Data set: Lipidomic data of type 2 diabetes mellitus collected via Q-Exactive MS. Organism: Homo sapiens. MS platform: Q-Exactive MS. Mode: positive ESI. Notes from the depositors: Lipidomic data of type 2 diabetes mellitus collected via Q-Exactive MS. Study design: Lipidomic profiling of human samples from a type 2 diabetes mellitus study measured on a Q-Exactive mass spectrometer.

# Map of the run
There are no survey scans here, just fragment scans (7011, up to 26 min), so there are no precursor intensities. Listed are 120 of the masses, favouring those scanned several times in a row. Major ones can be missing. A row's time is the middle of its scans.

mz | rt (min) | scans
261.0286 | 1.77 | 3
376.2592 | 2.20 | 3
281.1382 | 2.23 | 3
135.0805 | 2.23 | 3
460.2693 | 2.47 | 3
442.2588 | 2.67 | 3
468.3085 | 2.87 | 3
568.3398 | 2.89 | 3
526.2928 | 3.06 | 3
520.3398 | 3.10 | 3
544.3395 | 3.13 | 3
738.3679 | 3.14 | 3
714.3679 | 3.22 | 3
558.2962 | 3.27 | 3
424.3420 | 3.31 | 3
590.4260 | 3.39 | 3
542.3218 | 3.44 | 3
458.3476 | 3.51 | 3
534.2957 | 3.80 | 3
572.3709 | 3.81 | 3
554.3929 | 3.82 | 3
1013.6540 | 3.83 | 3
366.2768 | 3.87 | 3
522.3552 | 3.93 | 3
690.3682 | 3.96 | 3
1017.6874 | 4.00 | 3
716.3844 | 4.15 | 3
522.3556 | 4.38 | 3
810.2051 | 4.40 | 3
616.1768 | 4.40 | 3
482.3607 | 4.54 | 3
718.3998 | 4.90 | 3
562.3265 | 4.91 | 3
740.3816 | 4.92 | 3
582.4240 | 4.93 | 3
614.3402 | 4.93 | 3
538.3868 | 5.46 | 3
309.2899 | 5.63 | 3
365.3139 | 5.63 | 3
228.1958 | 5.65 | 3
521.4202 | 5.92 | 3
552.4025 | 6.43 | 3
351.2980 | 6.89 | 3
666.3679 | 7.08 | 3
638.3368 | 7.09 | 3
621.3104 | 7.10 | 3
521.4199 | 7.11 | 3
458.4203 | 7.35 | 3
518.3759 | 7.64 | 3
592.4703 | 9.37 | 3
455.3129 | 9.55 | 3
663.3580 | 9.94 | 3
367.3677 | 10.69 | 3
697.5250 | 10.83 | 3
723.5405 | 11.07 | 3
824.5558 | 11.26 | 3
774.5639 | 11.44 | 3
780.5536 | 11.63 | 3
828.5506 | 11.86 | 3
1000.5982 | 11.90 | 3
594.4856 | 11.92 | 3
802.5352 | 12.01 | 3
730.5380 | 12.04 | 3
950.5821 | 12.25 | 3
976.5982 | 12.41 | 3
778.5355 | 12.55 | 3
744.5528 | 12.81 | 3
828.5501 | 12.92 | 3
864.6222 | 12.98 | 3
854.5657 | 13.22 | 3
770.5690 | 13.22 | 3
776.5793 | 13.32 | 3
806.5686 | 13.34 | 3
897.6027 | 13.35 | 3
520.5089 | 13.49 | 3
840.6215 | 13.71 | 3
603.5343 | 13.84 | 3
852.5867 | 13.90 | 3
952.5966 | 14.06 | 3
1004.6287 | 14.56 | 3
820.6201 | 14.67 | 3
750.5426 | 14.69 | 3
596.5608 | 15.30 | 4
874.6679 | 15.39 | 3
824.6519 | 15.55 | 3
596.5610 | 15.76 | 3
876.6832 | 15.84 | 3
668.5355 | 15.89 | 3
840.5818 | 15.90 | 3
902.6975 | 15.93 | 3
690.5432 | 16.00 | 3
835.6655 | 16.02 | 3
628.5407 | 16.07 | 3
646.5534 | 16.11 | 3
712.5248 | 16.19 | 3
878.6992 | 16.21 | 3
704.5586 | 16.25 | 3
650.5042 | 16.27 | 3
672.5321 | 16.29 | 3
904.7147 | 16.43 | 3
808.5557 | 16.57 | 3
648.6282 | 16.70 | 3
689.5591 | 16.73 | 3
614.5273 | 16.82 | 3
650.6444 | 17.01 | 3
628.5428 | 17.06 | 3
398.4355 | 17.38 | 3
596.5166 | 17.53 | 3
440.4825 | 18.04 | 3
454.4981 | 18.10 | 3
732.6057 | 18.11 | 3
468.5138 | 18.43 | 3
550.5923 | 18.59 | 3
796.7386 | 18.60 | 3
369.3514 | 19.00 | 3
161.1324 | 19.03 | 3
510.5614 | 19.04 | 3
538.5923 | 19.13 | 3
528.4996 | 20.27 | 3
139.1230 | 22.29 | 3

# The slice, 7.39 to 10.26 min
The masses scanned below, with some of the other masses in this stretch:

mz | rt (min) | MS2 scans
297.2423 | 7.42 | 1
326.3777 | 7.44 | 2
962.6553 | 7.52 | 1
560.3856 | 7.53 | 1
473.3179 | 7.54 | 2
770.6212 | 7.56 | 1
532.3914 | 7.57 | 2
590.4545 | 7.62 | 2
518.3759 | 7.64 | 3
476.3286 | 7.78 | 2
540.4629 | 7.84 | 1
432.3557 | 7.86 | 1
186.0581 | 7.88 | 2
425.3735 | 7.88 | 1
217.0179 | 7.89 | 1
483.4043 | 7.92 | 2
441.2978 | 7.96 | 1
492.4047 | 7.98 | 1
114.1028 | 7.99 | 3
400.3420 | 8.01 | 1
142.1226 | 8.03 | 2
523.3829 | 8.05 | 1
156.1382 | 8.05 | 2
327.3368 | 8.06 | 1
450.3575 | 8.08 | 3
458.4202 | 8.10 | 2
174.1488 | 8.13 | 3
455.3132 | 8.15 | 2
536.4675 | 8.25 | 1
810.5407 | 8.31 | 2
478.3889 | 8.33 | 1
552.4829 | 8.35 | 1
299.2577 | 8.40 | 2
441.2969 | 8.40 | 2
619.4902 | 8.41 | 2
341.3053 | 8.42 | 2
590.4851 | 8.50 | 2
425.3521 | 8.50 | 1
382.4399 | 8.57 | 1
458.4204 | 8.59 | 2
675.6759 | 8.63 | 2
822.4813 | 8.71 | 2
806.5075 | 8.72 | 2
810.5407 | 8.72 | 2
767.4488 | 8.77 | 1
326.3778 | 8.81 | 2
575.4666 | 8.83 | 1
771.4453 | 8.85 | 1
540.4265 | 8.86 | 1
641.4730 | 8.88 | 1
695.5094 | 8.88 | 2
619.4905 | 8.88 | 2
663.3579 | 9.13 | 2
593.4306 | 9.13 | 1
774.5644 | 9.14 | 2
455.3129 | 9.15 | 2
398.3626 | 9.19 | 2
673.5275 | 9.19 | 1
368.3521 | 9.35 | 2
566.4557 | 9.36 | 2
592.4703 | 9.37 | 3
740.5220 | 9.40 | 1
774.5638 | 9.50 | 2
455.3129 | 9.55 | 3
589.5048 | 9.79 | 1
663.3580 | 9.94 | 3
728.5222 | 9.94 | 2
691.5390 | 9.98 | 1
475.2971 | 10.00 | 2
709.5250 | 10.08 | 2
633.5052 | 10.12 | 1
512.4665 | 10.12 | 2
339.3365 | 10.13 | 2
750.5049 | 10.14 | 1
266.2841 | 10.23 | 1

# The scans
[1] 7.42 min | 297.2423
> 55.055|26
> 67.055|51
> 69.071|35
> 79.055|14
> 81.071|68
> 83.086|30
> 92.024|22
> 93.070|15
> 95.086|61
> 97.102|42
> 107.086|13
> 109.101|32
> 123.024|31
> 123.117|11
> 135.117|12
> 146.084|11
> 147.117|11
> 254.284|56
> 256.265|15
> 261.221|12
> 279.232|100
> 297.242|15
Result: Ion formula C18H33O3+; adduct and structure open.
Peaks: 297.242 C18H33O3+ (precursor); 279.232 C18H31O2+ (loss of H2O); 261.221 C18H29O+ (loss of 2 H2O); 147.117 C11H15+; 135.117 C10H15+; 123.117 C9H15+; 109.101 C8H13+; 107.086 C8H11+; 97.102 C7H13+; 95.086 C7H11+; 93.070 C7H9+; 83.086 C6H11+; 81.071 C6H9+; 79.055 C6H7+; 69.071 C5H9+; 67.055 C5H7+; 55.055 C4H7+

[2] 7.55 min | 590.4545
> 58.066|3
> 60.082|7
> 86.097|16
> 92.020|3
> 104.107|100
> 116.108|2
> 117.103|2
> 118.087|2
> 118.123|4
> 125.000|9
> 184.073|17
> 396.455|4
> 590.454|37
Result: Ion formula C32H65NO6P+; adduct and structure open. Class: Glycerophospholipids.
Peaks: 590.454 C32H65NO6P+ (precursor); 184.073 C5H15NO4P+; 125.000 C2H6O4P+; 104.107 C5H14NO+; 86.097 C5H12N+; 60.082 C3H10N+

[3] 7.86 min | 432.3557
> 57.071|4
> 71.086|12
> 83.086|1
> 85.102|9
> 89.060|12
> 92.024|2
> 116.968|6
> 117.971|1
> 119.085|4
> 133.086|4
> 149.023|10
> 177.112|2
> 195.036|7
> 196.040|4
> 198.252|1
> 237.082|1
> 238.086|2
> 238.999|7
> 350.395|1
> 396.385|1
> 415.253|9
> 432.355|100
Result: Small ions: 149.023 C8H5O3+, 133.086 C6H13O3+, 89.060 C4H9O2+, 85.102 C6H13+, 83.086 C6H11+.

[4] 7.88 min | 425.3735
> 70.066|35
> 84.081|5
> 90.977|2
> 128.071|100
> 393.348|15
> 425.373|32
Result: Ion C25H49N2O3+, likely [M+H]+ of C25H48N2O3; structure open. Class: Carboxylic acids and derivatives.
Peaks: 425.373 C25H49N2O3+ (precursor); 393.348 C24H45N2O2+ (loss of CH4O); 128.071 C6H10NO2+; 84.081 C5H10N+; 70.066 C4H8N+
Structure candidates for C25H48N2O3 [M+H]+, most likely first: CCCCCCCCCCCCCCCCCCNC(=O)C1CCCN1C(=O)OC (in silico) (16%); something else (84%)

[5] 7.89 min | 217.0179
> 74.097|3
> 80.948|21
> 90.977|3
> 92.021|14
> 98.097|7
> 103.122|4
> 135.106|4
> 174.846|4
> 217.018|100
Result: Likely inorganic or metal-containing ion. A better scan would help confirm this.

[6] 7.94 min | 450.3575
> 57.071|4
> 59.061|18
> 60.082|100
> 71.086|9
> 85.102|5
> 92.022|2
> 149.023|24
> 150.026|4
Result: Ion formula probably C27H48NO4+. This ion alone may not settle the call.
Peaks: 149.023 C8H5O3+; 85.102 C6H13+; 71.086 C5H11+; 57.071 C4H9+

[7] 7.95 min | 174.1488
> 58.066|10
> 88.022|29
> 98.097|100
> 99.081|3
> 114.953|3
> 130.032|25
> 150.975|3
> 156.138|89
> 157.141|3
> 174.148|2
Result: Ion formula C9H20NO2+; adduct and structure open.
Peaks: 174.148 C9H20NO2+ (precursor); 156.138 C9H18NO+ (loss of H2O); 98.097 C6H12N+ (loss of C3H8O2); 58.066 C3H8N+

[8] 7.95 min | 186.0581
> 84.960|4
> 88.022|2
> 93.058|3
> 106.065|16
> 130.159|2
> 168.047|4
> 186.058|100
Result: Ion formula probably C8H12NO2S+.
Peaks: 186.058 C8H12NO2S+ (precursor); 168.047 C8H10NOS+ (loss of H2O); 106.065 C7H8N+ (loss of CH4O2S); 93.058 C6H7N+•; 88.022 C3H6NS+ (loss of C5H6O2)

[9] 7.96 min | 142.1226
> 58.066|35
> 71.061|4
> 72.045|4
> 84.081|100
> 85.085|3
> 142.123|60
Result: Ion C8H16NO+, likely [M+H]+ of C8H15NO; structure open.
Peaks: 142.123 C8H16NO+ (precursor); 84.081 C5H10N+ (loss of C3H6O); 58.066 C3H8N+ (loss of C5H8O)

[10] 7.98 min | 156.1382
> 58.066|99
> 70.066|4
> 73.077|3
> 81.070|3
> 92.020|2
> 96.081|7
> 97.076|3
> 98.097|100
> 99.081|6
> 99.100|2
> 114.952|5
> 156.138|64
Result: [M+H]+ of C9H17NO; best candidate, uncertain: Triacetonamine, CC1(C)CC(=O)CC(C)(C)N1.
Peaks: 156.138 C9H18NO+ (precursor); 99.081 C6H11O+ (loss of C3H7N); 98.097 C6H12N+ (loss of C3H6O); 96.081 C6H10N+ (loss of C3H8O); 58.066 C3H8N+ (loss of C6H10O)
Structure candidates for C9H17NO [M+H]+, most likely first: Triacetonamine, CC1(C)CC(=O)CC(C)(C)N1 (66%); something else (34%)

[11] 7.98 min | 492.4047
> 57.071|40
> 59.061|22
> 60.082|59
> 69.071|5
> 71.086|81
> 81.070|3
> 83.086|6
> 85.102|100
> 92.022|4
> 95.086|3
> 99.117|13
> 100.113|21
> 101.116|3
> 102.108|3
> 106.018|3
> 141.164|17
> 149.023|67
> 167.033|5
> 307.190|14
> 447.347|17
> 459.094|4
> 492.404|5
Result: Ion formula probably C30H54NO4+. Class: Benzene and substituted derivatives.
Peaks: 492.404 C30H54NO4+ (precursor); 447.347 C28H47O4+ (loss of C2H7N); 149.023 C8H5O3+; 141.164 C10H21+; 99.117 C7H15+; 85.102 C6H13+; 83.086 C6H11+; 71.086 C5H11+; 69.071 C5H9+; 57.071 C4H9+

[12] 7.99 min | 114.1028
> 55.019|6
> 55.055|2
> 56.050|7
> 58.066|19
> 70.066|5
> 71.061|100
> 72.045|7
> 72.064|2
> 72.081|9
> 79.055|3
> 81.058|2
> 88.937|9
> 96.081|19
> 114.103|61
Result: Ion C5H12N3+, likely [M+H]+ of C5H11N3; structure open.
Peaks: 114.103 C5H12N3+ (precursor); 72.081 C4H10N+ (loss of CH2N2); 71.061 C3H7N2+ (loss of C2H5N); 70.066 C4H8N+ (loss of CH4N2); 58.066 C3H8N+ (loss of C2H4N2); 56.050 C3H6N+ (loss of C2H6N2)

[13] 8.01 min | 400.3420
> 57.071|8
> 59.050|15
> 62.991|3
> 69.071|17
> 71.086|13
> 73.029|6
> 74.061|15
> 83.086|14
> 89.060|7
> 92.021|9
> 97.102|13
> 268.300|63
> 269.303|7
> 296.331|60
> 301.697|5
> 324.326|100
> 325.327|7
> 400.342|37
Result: Ion formula C23H46NO4+; adduct and structure open.
Peaks: 400.342 C23H46NO4+ (precursor); 324.326 C21H42NO+ (loss of C2H4O3); 296.331 C20H42N+; 97.102 C7H13+; 83.086 C6H11+; 74.061 C3H8NO+; 73.029 C3H5O2+; 71.086 C5H11+; 69.071 C5H9+; 59.050 C3H7O+; 57.071 C4H9+

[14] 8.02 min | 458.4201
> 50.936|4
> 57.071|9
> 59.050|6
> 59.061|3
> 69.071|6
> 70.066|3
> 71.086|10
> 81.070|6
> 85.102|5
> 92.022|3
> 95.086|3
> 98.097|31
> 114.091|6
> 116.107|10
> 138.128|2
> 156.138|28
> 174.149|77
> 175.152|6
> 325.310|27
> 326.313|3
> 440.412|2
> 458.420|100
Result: Ion formula C27H56NO4+; adduct and structure open. Class: Fatty Acyls.
Peaks: 458.420 C27H56NO4+ (precursor); 174.149 C9H20NO2+; 156.138 C9H18NO+; 116.107 C6H14NO+; 114.091 C6H12NO+; 98.097 C6H12N+; 85.102 C6H13+; 81.070 C6H9+; 71.086 C5H11+; 69.071 C5H9+; 59.050 C3H7O+; 57.071 C4H9+

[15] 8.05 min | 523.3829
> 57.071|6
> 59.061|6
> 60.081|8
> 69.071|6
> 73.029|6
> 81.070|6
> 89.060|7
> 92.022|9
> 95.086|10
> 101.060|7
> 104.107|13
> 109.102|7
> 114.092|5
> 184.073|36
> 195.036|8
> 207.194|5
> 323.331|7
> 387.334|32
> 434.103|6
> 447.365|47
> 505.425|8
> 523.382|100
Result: Small ions: 109.102 C8H13+, 104.107 C5H14NO+, 101.060 C5H9O2+, 95.086 C7H11+, 89.060 C4H9O2+, 81.070 C6H9+, 73.029 C3H5O2+, 60.081 C3H10N+, 59.061 C2H7N2+.

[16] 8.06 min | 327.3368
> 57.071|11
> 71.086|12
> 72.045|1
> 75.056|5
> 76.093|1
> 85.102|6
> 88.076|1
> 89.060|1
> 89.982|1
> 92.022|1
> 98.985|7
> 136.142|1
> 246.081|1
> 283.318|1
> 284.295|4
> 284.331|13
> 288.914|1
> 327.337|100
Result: Ion C20H43N2O+, likely [M+H]+ of C20H42N2O; structure open. Class: Organic carbonic acids and derivatives.
Peaks: 327.337 C20H43N2O+ (precursor); 284.331 C19H42N+ (loss of HNCO); 284.295 C18H38NO+ (loss of C2H5N); 88.076 C4H10NO+; 85.102 C6H13+; 75.056 C2H7N2O+; 72.045 C3H6NO+; 71.086 C5H11+; 57.071 C4H9+
Structure candidates for C20H42N2O [M+H]+, most likely first: 1-methyl-1-octadecylurea, CCCCCCCCCCCCCCCCCCN(C)C(N)=O (8%); nonadecylurea, CCCCCCCCCCCCCCCCCCCNC(N)=O (3%); something else (89%)

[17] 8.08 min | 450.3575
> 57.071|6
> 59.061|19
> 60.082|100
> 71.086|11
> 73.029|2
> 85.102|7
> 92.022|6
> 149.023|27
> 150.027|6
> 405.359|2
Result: Ion formula C27H48NO4+; adduct and structure open. This ion alone may not settle the call.
Peaks: 149.023 C8H5O3+; 85.102 C6H13+; 71.086 C5H11+; 57.071 C4H9+

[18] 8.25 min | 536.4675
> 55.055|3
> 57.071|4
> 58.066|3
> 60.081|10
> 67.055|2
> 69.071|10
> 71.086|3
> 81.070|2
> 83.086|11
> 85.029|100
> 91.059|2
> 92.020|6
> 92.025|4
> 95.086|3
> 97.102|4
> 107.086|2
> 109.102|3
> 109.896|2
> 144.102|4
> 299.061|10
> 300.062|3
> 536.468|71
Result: Ion formula C33H62NO4+; adduct and structure open. Class: Fatty Acyls.
Peaks: 536.468 C33H62NO4+ (precursor); 85.029 C4H5O2+; 83.086 C6H11+; 69.071 C5H9+; 60.081 C3H10N+

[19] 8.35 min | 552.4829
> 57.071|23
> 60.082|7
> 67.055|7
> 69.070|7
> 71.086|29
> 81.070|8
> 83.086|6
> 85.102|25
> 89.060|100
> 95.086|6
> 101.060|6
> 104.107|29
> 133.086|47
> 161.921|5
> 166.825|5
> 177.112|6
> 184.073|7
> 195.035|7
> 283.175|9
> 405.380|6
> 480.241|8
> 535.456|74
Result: Ion formula C30H66NO7+; adduct and structure open. Class: Organooxygen compounds.
Peaks: 101.060 C5H9O2+; 95.086 C7H11+; 85.102 C6H13+; 83.086 C6H11+; 81.070 C6H9+; 71.086 C5H11+; 69.070 C5H9+; 67.055 C5H7+; 57.071 C4H9+

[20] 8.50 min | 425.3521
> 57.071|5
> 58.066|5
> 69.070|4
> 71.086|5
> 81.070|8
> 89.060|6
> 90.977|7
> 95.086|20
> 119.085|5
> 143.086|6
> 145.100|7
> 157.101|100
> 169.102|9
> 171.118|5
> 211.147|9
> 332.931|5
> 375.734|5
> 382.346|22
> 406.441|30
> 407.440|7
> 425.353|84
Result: Small ions: 169.102 C13H13+, 143.086 C11H11+, 95.086 C7H11+, 81.070 C6H9+, 71.086 C5H11+.

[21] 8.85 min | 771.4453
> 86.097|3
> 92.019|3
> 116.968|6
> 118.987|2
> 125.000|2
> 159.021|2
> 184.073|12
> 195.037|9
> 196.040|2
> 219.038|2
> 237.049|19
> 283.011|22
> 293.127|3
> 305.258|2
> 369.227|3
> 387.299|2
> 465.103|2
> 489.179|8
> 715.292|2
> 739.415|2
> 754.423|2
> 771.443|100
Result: Small ions: 86.097 C5H12N+.

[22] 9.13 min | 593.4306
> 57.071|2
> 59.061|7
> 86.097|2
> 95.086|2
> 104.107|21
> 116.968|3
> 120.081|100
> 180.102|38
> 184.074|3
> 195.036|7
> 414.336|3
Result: Ion formula C37H57N2O4+; adduct and structure open. Class: Carboxylic acids and derivatives.
Peaks: 180.102 C10H14NO2+; 120.081 C8H10N+; 104.107 C5H14NO+; 59.061 C2H7N2+

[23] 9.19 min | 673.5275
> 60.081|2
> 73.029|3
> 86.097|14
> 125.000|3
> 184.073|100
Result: Fragments are those of a sphingomyelin. Mass fits SM 32:2;O2, C37H73N2O6P, as [M+H]+.
Peaks: 184.073 C5H15NO4P+; 86.097 C5H12N+

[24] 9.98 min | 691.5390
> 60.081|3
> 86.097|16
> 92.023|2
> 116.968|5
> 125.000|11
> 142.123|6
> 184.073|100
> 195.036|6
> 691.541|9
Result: Ion C37H76N2O7P+, likely [M+H]+ of C37H75N2O7P; structure open.
Peaks: 691.541 C37H76N2O7P+ (precursor); 184.073 C5H15NO4P+; 142.123 C8H16NO+; 125.000 C2H6O4P+; 86.097 C5H12N+

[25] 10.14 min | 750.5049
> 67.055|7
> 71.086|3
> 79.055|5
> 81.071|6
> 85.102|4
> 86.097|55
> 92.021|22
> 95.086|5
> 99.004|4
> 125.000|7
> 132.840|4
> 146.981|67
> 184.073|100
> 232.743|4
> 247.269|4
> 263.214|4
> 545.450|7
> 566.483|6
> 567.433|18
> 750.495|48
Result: Ion formula C40H74NNaO8P+; adduct and structure open. Class: Glycerophospholipids.
Peaks: 146.981 C2H5NaO4P+; 95.086 C7H11+; 86.097 C5H12N+; 81.071 C6H9+; 79.055 C6H7+; 67.055 C5H7+

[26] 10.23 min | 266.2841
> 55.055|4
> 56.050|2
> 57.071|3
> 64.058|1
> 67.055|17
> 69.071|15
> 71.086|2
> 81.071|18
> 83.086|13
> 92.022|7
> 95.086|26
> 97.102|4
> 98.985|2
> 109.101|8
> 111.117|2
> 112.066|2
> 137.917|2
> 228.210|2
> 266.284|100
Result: Ion formula C18H36N+; adduct and structure open.
Peaks: 266.284 C18H36N+ (precursor); 111.117 C8H15+; 109.101 C8H13+; 97.102 C7H13+; 95.086 C7H11+; 83.086 C6H11+; 81.071 C6H9+; 71.086 C5H11+; 69.071 C5H9+; 67.055 C5H7+; 57.071 C4H9+; 56.050 C3H6N+; 55.055 C4H7+

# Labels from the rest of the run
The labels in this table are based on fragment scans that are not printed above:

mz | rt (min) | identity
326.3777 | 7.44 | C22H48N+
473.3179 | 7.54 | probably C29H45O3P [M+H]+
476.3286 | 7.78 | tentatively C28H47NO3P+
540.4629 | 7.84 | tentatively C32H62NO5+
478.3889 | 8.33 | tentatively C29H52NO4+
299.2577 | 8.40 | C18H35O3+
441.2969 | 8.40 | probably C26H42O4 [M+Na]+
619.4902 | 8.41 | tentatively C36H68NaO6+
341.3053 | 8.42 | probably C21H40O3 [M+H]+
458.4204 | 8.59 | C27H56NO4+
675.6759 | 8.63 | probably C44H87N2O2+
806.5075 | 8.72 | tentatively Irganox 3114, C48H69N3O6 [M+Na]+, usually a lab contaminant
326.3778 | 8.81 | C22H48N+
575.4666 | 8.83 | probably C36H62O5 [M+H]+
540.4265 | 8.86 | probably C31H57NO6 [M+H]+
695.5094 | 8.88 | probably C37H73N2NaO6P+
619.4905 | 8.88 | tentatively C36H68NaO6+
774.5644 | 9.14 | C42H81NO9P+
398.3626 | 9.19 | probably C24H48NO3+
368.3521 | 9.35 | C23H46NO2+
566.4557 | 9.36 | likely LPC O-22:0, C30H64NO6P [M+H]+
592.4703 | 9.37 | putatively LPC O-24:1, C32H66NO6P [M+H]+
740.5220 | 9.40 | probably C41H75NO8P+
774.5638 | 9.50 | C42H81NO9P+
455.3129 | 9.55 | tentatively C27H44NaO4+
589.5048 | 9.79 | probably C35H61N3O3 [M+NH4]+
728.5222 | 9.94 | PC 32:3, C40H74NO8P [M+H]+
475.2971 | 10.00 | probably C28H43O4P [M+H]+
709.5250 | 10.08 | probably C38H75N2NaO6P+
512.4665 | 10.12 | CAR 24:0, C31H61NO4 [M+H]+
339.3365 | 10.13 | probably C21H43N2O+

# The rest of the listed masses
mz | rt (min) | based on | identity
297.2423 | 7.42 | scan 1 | C18H33O3+
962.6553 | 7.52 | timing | probably [2M+NH4]+ of the molecule that gives 473.3179 (C29H45O3P)
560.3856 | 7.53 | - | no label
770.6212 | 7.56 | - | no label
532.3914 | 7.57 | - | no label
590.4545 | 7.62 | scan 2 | C32H65NO6P+
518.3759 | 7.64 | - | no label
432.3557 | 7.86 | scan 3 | no label
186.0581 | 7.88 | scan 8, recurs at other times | tentatively C8H12NO2S+ (perhaps background, or a peak's tail)
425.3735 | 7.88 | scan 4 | probably C25H48N2O3 [M+H]+
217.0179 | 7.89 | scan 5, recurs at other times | probably an inorganic or metal-containing ion (perhaps background, or a peak's tail)
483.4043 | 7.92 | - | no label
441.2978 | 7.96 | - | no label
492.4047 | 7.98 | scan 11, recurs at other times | tentatively C30H54NO4+ (perhaps background, or a peak's tail)
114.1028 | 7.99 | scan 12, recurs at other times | probably C5H11N3 [M+H]+ (perhaps background, or a peak's tail)
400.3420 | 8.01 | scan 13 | C23H46NO4+
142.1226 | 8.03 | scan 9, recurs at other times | probably C8H15NO [M+H]+ (perhaps background, or a peak's tail)
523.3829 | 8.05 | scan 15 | no label
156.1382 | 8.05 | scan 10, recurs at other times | tentatively Triacetonamine, C9H17NO [M+H]+, usually a lab contaminant (perhaps background, or a peak's tail)
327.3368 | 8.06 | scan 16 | probably C20H42N2O [M+H]+
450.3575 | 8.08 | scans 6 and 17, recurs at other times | tentatively C27H48NO4+ (perhaps background, or a peak's tail)
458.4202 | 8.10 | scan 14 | C27H56NO4+
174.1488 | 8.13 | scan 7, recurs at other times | C9H20NO2+ (perhaps background, or a peak's tail)
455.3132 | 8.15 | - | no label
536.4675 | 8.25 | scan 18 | C33H62NO4+
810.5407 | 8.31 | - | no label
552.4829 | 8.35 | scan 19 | C30H66NO7+
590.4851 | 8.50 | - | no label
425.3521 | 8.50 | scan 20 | no label
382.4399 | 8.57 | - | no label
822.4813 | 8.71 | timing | probably [M+K]+ of the molecule that gives 806.5075 (tentatively Irganox 3114), usually a lab contaminant
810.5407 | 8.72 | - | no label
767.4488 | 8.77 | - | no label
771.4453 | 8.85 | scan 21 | no label
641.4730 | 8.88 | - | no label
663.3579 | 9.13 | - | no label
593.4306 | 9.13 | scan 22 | C37H57N2O4+
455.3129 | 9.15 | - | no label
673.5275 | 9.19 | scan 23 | SM 32:2;O2, C37H73N2O6P [M+H]+
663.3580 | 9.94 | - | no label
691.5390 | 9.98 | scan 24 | probably C37H75N2O7P [M+H]+
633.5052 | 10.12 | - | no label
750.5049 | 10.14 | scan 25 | C40H74NNaO8P+
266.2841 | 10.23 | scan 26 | C18H36N+

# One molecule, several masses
- At 7.54 min, 2 masses probably come from one molecule, C29H45O3P: 473.3179 [M+H]+ and 962.6553 [2M+NH4]+.
- At 8.72 min, 2 masses probably come from one molecule, tentatively Irganox 3114 (C48H69N3O6), usually a lab contaminant: 806.5075 [M+Na]+ and 822.4813 [M+K]+.